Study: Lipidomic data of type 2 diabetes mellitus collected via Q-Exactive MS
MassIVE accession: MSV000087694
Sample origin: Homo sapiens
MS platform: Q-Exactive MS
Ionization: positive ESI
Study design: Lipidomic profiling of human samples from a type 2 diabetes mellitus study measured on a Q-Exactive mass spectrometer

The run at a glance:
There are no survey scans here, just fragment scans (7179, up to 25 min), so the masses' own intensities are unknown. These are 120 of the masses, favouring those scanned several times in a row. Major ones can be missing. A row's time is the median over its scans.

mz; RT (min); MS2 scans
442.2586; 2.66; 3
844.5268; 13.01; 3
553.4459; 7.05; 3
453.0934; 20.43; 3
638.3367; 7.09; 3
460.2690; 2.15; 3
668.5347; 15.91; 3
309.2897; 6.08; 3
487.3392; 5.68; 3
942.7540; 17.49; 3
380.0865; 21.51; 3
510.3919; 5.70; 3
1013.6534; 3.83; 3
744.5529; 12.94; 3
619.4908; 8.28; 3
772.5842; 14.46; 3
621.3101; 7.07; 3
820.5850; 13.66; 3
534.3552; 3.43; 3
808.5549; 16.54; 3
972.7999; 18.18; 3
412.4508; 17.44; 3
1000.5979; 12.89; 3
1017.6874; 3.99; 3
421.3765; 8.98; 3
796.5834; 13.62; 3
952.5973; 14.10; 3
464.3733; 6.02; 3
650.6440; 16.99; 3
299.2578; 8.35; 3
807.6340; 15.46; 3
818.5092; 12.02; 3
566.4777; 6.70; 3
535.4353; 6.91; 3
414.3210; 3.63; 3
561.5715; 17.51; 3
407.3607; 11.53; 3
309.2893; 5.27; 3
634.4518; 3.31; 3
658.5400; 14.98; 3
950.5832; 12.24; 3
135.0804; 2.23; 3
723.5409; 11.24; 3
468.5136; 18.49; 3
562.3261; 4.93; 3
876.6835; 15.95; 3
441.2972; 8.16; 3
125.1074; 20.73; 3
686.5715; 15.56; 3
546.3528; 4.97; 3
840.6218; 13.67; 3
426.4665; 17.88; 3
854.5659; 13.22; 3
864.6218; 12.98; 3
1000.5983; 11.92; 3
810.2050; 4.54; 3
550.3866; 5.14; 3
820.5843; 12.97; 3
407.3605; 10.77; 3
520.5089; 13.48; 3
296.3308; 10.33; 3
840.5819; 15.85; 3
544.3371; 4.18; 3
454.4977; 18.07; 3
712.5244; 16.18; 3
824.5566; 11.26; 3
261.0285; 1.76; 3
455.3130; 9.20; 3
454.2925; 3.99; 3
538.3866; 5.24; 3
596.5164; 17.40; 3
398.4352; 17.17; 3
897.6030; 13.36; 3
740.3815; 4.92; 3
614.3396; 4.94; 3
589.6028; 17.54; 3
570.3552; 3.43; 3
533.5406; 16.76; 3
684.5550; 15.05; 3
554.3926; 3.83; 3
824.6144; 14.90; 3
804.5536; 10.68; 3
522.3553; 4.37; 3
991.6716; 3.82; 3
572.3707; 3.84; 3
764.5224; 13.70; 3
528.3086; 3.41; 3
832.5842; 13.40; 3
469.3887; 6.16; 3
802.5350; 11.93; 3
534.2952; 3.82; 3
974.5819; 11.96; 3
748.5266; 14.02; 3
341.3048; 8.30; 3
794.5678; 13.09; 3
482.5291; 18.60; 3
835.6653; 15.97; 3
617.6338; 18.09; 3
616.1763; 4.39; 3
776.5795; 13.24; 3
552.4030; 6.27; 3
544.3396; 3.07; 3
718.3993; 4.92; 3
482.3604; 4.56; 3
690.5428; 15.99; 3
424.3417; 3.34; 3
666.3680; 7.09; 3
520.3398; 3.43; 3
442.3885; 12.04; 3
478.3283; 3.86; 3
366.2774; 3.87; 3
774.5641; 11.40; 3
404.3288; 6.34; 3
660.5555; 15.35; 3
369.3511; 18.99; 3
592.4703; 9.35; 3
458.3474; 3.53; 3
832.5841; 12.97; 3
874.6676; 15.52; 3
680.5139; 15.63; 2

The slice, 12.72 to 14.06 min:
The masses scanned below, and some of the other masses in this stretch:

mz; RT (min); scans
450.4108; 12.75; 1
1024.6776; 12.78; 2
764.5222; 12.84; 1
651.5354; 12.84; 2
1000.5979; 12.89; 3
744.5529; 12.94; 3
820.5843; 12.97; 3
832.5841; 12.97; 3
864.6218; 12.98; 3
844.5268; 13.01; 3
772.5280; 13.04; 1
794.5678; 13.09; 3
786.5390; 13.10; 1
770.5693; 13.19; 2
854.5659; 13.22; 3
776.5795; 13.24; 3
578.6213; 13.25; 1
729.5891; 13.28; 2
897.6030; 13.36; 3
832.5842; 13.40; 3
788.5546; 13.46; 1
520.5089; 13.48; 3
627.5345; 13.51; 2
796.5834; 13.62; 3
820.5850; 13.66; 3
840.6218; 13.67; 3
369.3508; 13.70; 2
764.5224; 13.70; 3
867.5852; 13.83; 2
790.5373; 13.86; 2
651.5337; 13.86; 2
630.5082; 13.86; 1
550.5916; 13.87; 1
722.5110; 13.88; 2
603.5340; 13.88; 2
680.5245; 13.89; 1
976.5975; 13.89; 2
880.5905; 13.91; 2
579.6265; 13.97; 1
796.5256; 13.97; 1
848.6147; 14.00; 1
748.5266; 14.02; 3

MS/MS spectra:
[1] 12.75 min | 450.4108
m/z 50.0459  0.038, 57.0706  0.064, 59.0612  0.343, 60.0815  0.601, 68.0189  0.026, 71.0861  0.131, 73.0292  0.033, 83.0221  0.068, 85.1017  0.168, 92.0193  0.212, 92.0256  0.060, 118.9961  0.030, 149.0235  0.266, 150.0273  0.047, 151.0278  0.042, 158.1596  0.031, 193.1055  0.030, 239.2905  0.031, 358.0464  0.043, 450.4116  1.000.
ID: By mass alone: 85.1017 C6H13+, 71.0861 C5H11+.

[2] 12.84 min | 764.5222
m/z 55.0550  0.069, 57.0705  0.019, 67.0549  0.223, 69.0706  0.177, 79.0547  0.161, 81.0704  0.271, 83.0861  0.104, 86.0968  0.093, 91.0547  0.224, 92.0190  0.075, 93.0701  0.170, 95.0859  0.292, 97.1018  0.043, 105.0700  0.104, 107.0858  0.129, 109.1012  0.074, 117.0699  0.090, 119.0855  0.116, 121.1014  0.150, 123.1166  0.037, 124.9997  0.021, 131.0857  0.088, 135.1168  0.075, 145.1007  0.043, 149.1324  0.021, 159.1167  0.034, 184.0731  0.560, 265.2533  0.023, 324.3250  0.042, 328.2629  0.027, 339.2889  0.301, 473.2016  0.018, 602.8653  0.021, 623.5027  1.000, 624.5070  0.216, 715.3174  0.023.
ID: Composition C43H75NO8P+; not identified further. Confidence 1.00. Likely class: Glycerophospholipids.
Peak assignments: 55.0550 C4H7+; 67.0549 C5H7+; 69.0706 C5H9+; 79.0547 C6H7+; 81.0704 C6H9+; 83.0861 C6H11+; 86.0968 C5H12N+; 91.0547 C7H7+; 93.0701 C7H9+; 95.0859 C7H11+; 97.1018 C7H13+; 105.0700 C8H9+; 107.0858 C8H11+; 109.1012 C8H13+; 117.0699 C9H9+; 119.0855 C9H11+; 121.1014 C9H13+; 131.0857 C10H11+; 135.1168 C10H15+; 145.1007 C11H13+; 184.0731 C5H15NO4P+

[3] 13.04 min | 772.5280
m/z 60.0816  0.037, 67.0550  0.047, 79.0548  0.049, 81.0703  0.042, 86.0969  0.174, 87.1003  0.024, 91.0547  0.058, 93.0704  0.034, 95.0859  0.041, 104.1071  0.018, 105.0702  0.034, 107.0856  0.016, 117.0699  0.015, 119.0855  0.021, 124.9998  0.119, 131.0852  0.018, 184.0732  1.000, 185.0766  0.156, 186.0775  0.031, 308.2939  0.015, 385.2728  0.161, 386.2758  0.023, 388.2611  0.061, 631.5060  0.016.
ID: By mass alone: 91.0547 C7H7+, 86.0969 C5H12N+.

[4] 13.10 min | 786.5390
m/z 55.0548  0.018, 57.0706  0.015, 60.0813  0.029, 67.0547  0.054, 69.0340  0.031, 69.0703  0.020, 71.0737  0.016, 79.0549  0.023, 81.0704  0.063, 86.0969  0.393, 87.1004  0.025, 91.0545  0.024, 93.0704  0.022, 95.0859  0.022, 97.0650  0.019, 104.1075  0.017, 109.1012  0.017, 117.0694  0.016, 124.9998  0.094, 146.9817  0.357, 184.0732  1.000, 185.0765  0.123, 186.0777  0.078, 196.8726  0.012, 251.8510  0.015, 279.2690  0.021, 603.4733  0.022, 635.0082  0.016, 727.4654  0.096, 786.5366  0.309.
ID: Best ion formula, uncertain: C44H78NNaO7P+. This scan alone may not settle the call. Confidence 0.70.
Peak assignments: 67.0547 C5H7+; 81.0704 C6H9+; 86.0969 C5H12N+; 146.9817 C2H5NaO4P+; 786.5366 C44H78NNaO7P+ precursor

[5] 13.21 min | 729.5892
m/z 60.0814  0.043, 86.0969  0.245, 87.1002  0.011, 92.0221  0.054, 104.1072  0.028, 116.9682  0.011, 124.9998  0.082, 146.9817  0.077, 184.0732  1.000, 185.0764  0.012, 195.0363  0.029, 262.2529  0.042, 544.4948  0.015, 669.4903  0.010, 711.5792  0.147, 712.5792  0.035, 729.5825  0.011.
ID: Ion C41H82N2O6P+, likely [M+H]+ of C41H81N2O6P; structure open. Confidence 0.94. Likely class: Sphingolipids.
Peak assignments: 60.0814 C3H10N+; 86.0969 C5H12N+; 124.9998 C2H6O4P+; 184.0732 C5H15NO4P+; 262.2529 C18H32N+

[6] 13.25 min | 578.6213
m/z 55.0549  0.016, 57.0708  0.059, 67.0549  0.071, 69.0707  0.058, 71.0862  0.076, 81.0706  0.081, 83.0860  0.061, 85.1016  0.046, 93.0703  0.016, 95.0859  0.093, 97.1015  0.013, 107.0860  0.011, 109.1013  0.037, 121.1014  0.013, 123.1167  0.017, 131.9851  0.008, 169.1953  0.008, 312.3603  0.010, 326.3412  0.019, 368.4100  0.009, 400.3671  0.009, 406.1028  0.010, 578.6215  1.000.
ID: Composition C39H80NO+; not identified further. Confidence 0.96.
Peak assignments: 55.0549 C4H7+; 57.0708 C4H9+; 67.0549 C5H7+; 69.0707 C5H9+; 71.0862 C5H11+; 81.0706 C6H9+; 83.0860 C6H11+; 85.1016 C6H13+; 93.0703 C7H9+; 95.0859 C7H11+; 97.1015 C7H13+; 107.0860 C8H11+; 109.1013 C8H13+; 121.1014 C9H13+; 123.1167 C9H15+; 169.1953 C12H25+; 578.6215 C39H80NO+ precursor

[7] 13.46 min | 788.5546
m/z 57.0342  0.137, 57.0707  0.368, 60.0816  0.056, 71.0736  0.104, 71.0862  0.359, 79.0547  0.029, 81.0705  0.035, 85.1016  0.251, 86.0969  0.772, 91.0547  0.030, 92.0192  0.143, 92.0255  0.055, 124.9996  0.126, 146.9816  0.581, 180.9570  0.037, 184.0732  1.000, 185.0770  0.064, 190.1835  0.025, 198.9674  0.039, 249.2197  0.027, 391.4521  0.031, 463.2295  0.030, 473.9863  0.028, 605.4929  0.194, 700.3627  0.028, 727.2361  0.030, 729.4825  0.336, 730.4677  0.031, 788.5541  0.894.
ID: Composition C44H80NNaO7P+; not identified further. Confidence 0.91. Likely class: Glycerophospholipids.
Peak assignments: 57.0342 C3H5O+; 57.0707 C4H9+; 60.0816 C3H10N+; 71.0862 C5H11+; 85.1016 C6H13+; 86.0969 C5H12N+; 146.9816 C2H5NaO4P+; 729.4825 C41H71NaO7P+ (C3H9N lost); 788.5541 C44H80NNaO7P+ precursor

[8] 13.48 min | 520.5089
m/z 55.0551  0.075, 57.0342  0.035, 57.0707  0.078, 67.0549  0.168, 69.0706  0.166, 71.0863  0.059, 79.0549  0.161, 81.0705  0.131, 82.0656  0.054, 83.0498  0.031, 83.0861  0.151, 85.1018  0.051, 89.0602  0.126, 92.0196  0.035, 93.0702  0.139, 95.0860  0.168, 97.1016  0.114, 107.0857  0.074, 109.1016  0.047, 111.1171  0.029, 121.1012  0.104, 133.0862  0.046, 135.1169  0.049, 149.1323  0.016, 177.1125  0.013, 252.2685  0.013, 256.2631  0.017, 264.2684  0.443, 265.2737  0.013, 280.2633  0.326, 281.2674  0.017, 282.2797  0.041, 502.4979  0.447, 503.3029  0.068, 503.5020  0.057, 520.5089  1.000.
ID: Composition C34H66NO2+; not identified further. Confidence 1.00.
Peak assignments: 55.0551 C4H7+; 57.0342 C3H5O+; 57.0707 C4H9+; 67.0549 C5H7+; 69.0706 C5H9+; 71.0863 C5H11+; 79.0549 C6H7+; 81.0705 C6H9+; 82.0656 C5H8N+; 83.0498 C5H7O+; 83.0861 C6H11+; 85.1018 C6H13+; 93.0702 C7H9+; 95.0860 C7H11+; 97.1016 C7H13+; 107.0857 C8H11+; 109.1016 C8H13+; 111.1171 C8H15+; 121.1012 C9H13+; 135.1169 C10H15+; 264.2684 C18H34N+; 280.2633 C18H34NO+; 282.2797 C18H36NO+; 502.4979 C34H64NO+ (H2O lost); 520.5089 C34H66NO2+ precursor

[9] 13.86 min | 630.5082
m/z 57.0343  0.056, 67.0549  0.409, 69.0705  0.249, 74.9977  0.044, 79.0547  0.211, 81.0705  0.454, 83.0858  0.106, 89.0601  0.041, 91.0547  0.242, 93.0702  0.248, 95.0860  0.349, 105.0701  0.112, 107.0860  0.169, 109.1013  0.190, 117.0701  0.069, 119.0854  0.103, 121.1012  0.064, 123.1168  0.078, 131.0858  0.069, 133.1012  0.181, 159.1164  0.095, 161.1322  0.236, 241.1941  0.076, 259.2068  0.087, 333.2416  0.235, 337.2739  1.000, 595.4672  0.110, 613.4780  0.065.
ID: Ion C39H68NO5+, likely [M+NH4]+ of C39H64O5; structure open. Confidence 0.97.
Peak assignments: 57.0343 C3H5O+; 67.0549 C5H7+; 69.0705 C5H9+; 79.0547 C6H7+; 81.0705 C6H9+; 83.0858 C6H11+; 91.0547 C7H7+; 93.0702 C7H9+; 95.0860 C7H11+; 105.0701 C8H9+; 107.0860 C8H11+; 109.1013 C8H13+; 117.0701 C9H9+; 119.0854 C9H11+; 121.1012 C9H13+; 123.1168 C9H15+; 131.0858 C10H11+; 133.1012 C10H13+; 159.1164 C12H15+; 161.1322 C12H17+; 259.2068 C18H27O+; 337.2739 C21H37O3+

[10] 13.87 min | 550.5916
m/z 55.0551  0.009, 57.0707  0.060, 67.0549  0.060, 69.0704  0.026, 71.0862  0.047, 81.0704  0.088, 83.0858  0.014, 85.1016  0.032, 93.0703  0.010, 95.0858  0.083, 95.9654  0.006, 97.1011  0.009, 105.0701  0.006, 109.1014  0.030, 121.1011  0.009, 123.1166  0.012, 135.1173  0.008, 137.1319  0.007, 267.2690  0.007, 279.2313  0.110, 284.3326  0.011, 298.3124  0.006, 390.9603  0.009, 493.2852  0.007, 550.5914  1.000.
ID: Best ion formula, uncertain: C37H76NO+. The call may need more than this one scan. Confidence 0.73.
Peak assignments: 55.0551 C4H7+; 57.0707 C4H9+; 67.0549 C5H7+; 69.0704 C5H9+; 71.0862 C5H11+; 81.0704 C6H9+; 83.0858 C6H11+; 85.1016 C6H13+; 93.0703 C7H9+; 95.0858 C7H11+; 97.1011 C7H13+; 109.1014 C8H13+; 121.1011 C9H13+; 123.1166 C9H15+; 135.1173 C10H15+; 137.1319 C10H17+; 267.2690 C18H35O+; 284.3326 C19H42N+; 550.5914 C37H76NO+ precursor

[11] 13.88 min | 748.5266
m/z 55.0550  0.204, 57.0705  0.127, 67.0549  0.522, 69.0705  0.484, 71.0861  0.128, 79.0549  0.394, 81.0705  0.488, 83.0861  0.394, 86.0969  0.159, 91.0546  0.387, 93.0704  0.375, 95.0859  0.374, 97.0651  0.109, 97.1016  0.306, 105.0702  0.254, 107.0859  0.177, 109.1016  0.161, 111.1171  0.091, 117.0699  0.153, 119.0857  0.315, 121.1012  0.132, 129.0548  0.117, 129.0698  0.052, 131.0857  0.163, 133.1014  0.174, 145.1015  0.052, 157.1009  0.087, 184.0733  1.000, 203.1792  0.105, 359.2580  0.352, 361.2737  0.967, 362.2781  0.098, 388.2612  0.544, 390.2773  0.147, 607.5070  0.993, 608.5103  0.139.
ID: Composition C43H75NO7P+; not identified further. Confidence 0.99.
Peak assignments: 55.0550 C4H7+; 57.0705 C4H9+; 67.0549 C5H7+; 69.0705 C5H9+; 71.0861 C5H11+; 79.0549 C6H7+; 81.0705 C6H9+; 83.0861 C6H11+; 86.0969 C5H12N+; 91.0546 C7H7+; 93.0704 C7H9+; 95.0859 C7H11+; 97.0651 C6H9O+; 97.1016 C7H13+; 105.0702 C8H9+; 107.0859 C8H11+; 109.1016 C8H13+; 111.1171 C8H15+; 117.0699 C9H9+; 119.0857 C9H11+; 121.1012 C9H13+; 129.0548 C6H9O3+; 129.0698 C10H9+; 131.0857 C10H11+; 133.1014 C10H13+; 145.1015 C11H13+; 157.1009 C12H13+; 184.0733 C5H15NO4P+; 203.1792 C15H23+; 359.2580 C23H35O3+; 361.2737 C23H37O3+; 388.2612 C20H39NO4P+; 390.2773 C20H41NO4P+

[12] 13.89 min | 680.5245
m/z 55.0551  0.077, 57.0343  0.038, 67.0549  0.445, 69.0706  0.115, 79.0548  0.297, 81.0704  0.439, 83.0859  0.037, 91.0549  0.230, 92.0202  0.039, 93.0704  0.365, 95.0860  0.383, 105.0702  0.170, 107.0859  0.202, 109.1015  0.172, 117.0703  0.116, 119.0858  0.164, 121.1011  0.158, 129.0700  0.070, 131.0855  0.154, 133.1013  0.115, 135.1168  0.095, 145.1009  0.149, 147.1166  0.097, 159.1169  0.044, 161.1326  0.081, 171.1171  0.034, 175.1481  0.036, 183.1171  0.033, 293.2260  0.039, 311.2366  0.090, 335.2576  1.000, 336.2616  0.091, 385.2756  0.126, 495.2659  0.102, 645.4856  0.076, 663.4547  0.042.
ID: DG 18:3_22:6, C43H66O5, [M+NH4]+; diacylglycerol by its class-specific fragments.
Peak assignments: 55.0551 C4H7+; 67.0549 C5H7+; 69.0706 C5H9+; 79.0548 C6H7+; 81.0704 C6H9+; 91.0549 C7H7+; 93.0704 C7H9+; 95.0860 C7H11+; 105.0702 C8H9+; 107.0859 C8H11+; 109.1015 C8H13+; 117.0703 C9H9+; 119.0858 C9H11+; 121.1011 C9H13+; 129.0700 C10H9+; 131.0855 C10H11+; 133.1013 C10H13+; 135.1168 C10H15+; 145.1009 C11H13+; 147.1166 C11H15+; 159.1169 C12H15+; 161.1326 C12H17+; 385.2756 C25H37O3+

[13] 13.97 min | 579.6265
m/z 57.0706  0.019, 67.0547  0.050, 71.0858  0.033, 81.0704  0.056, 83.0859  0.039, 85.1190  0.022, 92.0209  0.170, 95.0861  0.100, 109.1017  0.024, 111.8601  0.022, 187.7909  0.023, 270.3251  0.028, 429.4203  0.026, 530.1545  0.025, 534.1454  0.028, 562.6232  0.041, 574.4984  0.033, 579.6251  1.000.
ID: Best ion formula, uncertain: C39H80NO+. What was isolated is the M+1 isotope of that ion.

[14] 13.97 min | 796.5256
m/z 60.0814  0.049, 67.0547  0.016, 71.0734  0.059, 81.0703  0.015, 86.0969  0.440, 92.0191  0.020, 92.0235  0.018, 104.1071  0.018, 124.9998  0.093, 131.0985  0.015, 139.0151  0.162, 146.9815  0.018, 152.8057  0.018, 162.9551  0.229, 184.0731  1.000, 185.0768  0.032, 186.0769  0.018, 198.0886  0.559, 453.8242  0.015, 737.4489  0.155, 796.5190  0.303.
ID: Probably PC 34:2, C42H80NO8P, as [M+K]+. Another ion of the same compound would help confirm this. Confidence 0.78.
Peak assignments: 60.0814 C3H10N+; 86.0969 C5H12N+; 796.5190 C42H80KNO8P+ precursor

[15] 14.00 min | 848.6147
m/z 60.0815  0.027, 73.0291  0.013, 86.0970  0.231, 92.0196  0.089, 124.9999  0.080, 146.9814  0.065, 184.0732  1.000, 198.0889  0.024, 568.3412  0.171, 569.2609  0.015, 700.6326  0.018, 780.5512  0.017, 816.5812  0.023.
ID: Ion C49H87NO8P+, likely [M+H]+ of C49H86NO8P; structure open. Confidence 0.95. Likely class: Glycerophospholipids.
Peak assignments: 86.0970 C5H12N+; 124.9999 C2H6O4P+; 184.0732 C5H15NO4P+; 568.3412 C30H51NO7P+

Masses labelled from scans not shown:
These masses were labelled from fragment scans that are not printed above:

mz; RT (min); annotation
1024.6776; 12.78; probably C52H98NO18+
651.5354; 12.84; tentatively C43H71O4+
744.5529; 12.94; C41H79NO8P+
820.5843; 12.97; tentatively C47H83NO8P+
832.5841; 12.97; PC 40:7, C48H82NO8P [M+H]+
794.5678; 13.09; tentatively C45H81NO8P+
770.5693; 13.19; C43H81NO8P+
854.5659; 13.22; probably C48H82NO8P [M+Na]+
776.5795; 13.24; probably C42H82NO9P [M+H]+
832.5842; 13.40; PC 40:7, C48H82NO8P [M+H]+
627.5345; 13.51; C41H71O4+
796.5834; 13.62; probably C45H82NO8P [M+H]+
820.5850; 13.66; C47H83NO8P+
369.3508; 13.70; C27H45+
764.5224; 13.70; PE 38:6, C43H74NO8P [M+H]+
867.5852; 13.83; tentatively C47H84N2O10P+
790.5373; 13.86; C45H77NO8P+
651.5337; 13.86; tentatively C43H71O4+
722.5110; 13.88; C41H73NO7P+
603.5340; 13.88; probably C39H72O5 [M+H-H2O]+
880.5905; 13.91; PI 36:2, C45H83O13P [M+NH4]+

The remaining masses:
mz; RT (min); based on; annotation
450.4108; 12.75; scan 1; unknown
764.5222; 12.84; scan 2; C43H75NO8P+
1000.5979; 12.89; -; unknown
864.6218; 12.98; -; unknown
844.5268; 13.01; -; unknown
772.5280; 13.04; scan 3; unknown
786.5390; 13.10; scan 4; tentatively C44H78NNaO7P+
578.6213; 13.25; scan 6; C39H80NO+
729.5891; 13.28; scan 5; probably C41H81N2O6P [M+H]+
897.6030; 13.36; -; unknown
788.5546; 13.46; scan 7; C44H80NNaO7P+
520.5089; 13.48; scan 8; C34H66NO2+
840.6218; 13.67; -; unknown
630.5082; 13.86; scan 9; probably C39H64O5 [M+NH4]+
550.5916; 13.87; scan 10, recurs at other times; tentatively C37H76NO+ (perhaps background, or a peak's tail)
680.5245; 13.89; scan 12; DG 18:3_22:6, C43H66O5 [M+NH4]+
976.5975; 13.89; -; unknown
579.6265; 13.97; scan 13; perhaps an isotope peak of C39H80NO+
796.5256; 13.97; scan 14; likely PC 34:2, C42H80NO8P [M+K]+
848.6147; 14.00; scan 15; probably C49H86NO8P [M+H]+
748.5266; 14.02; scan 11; C43H75NO7P+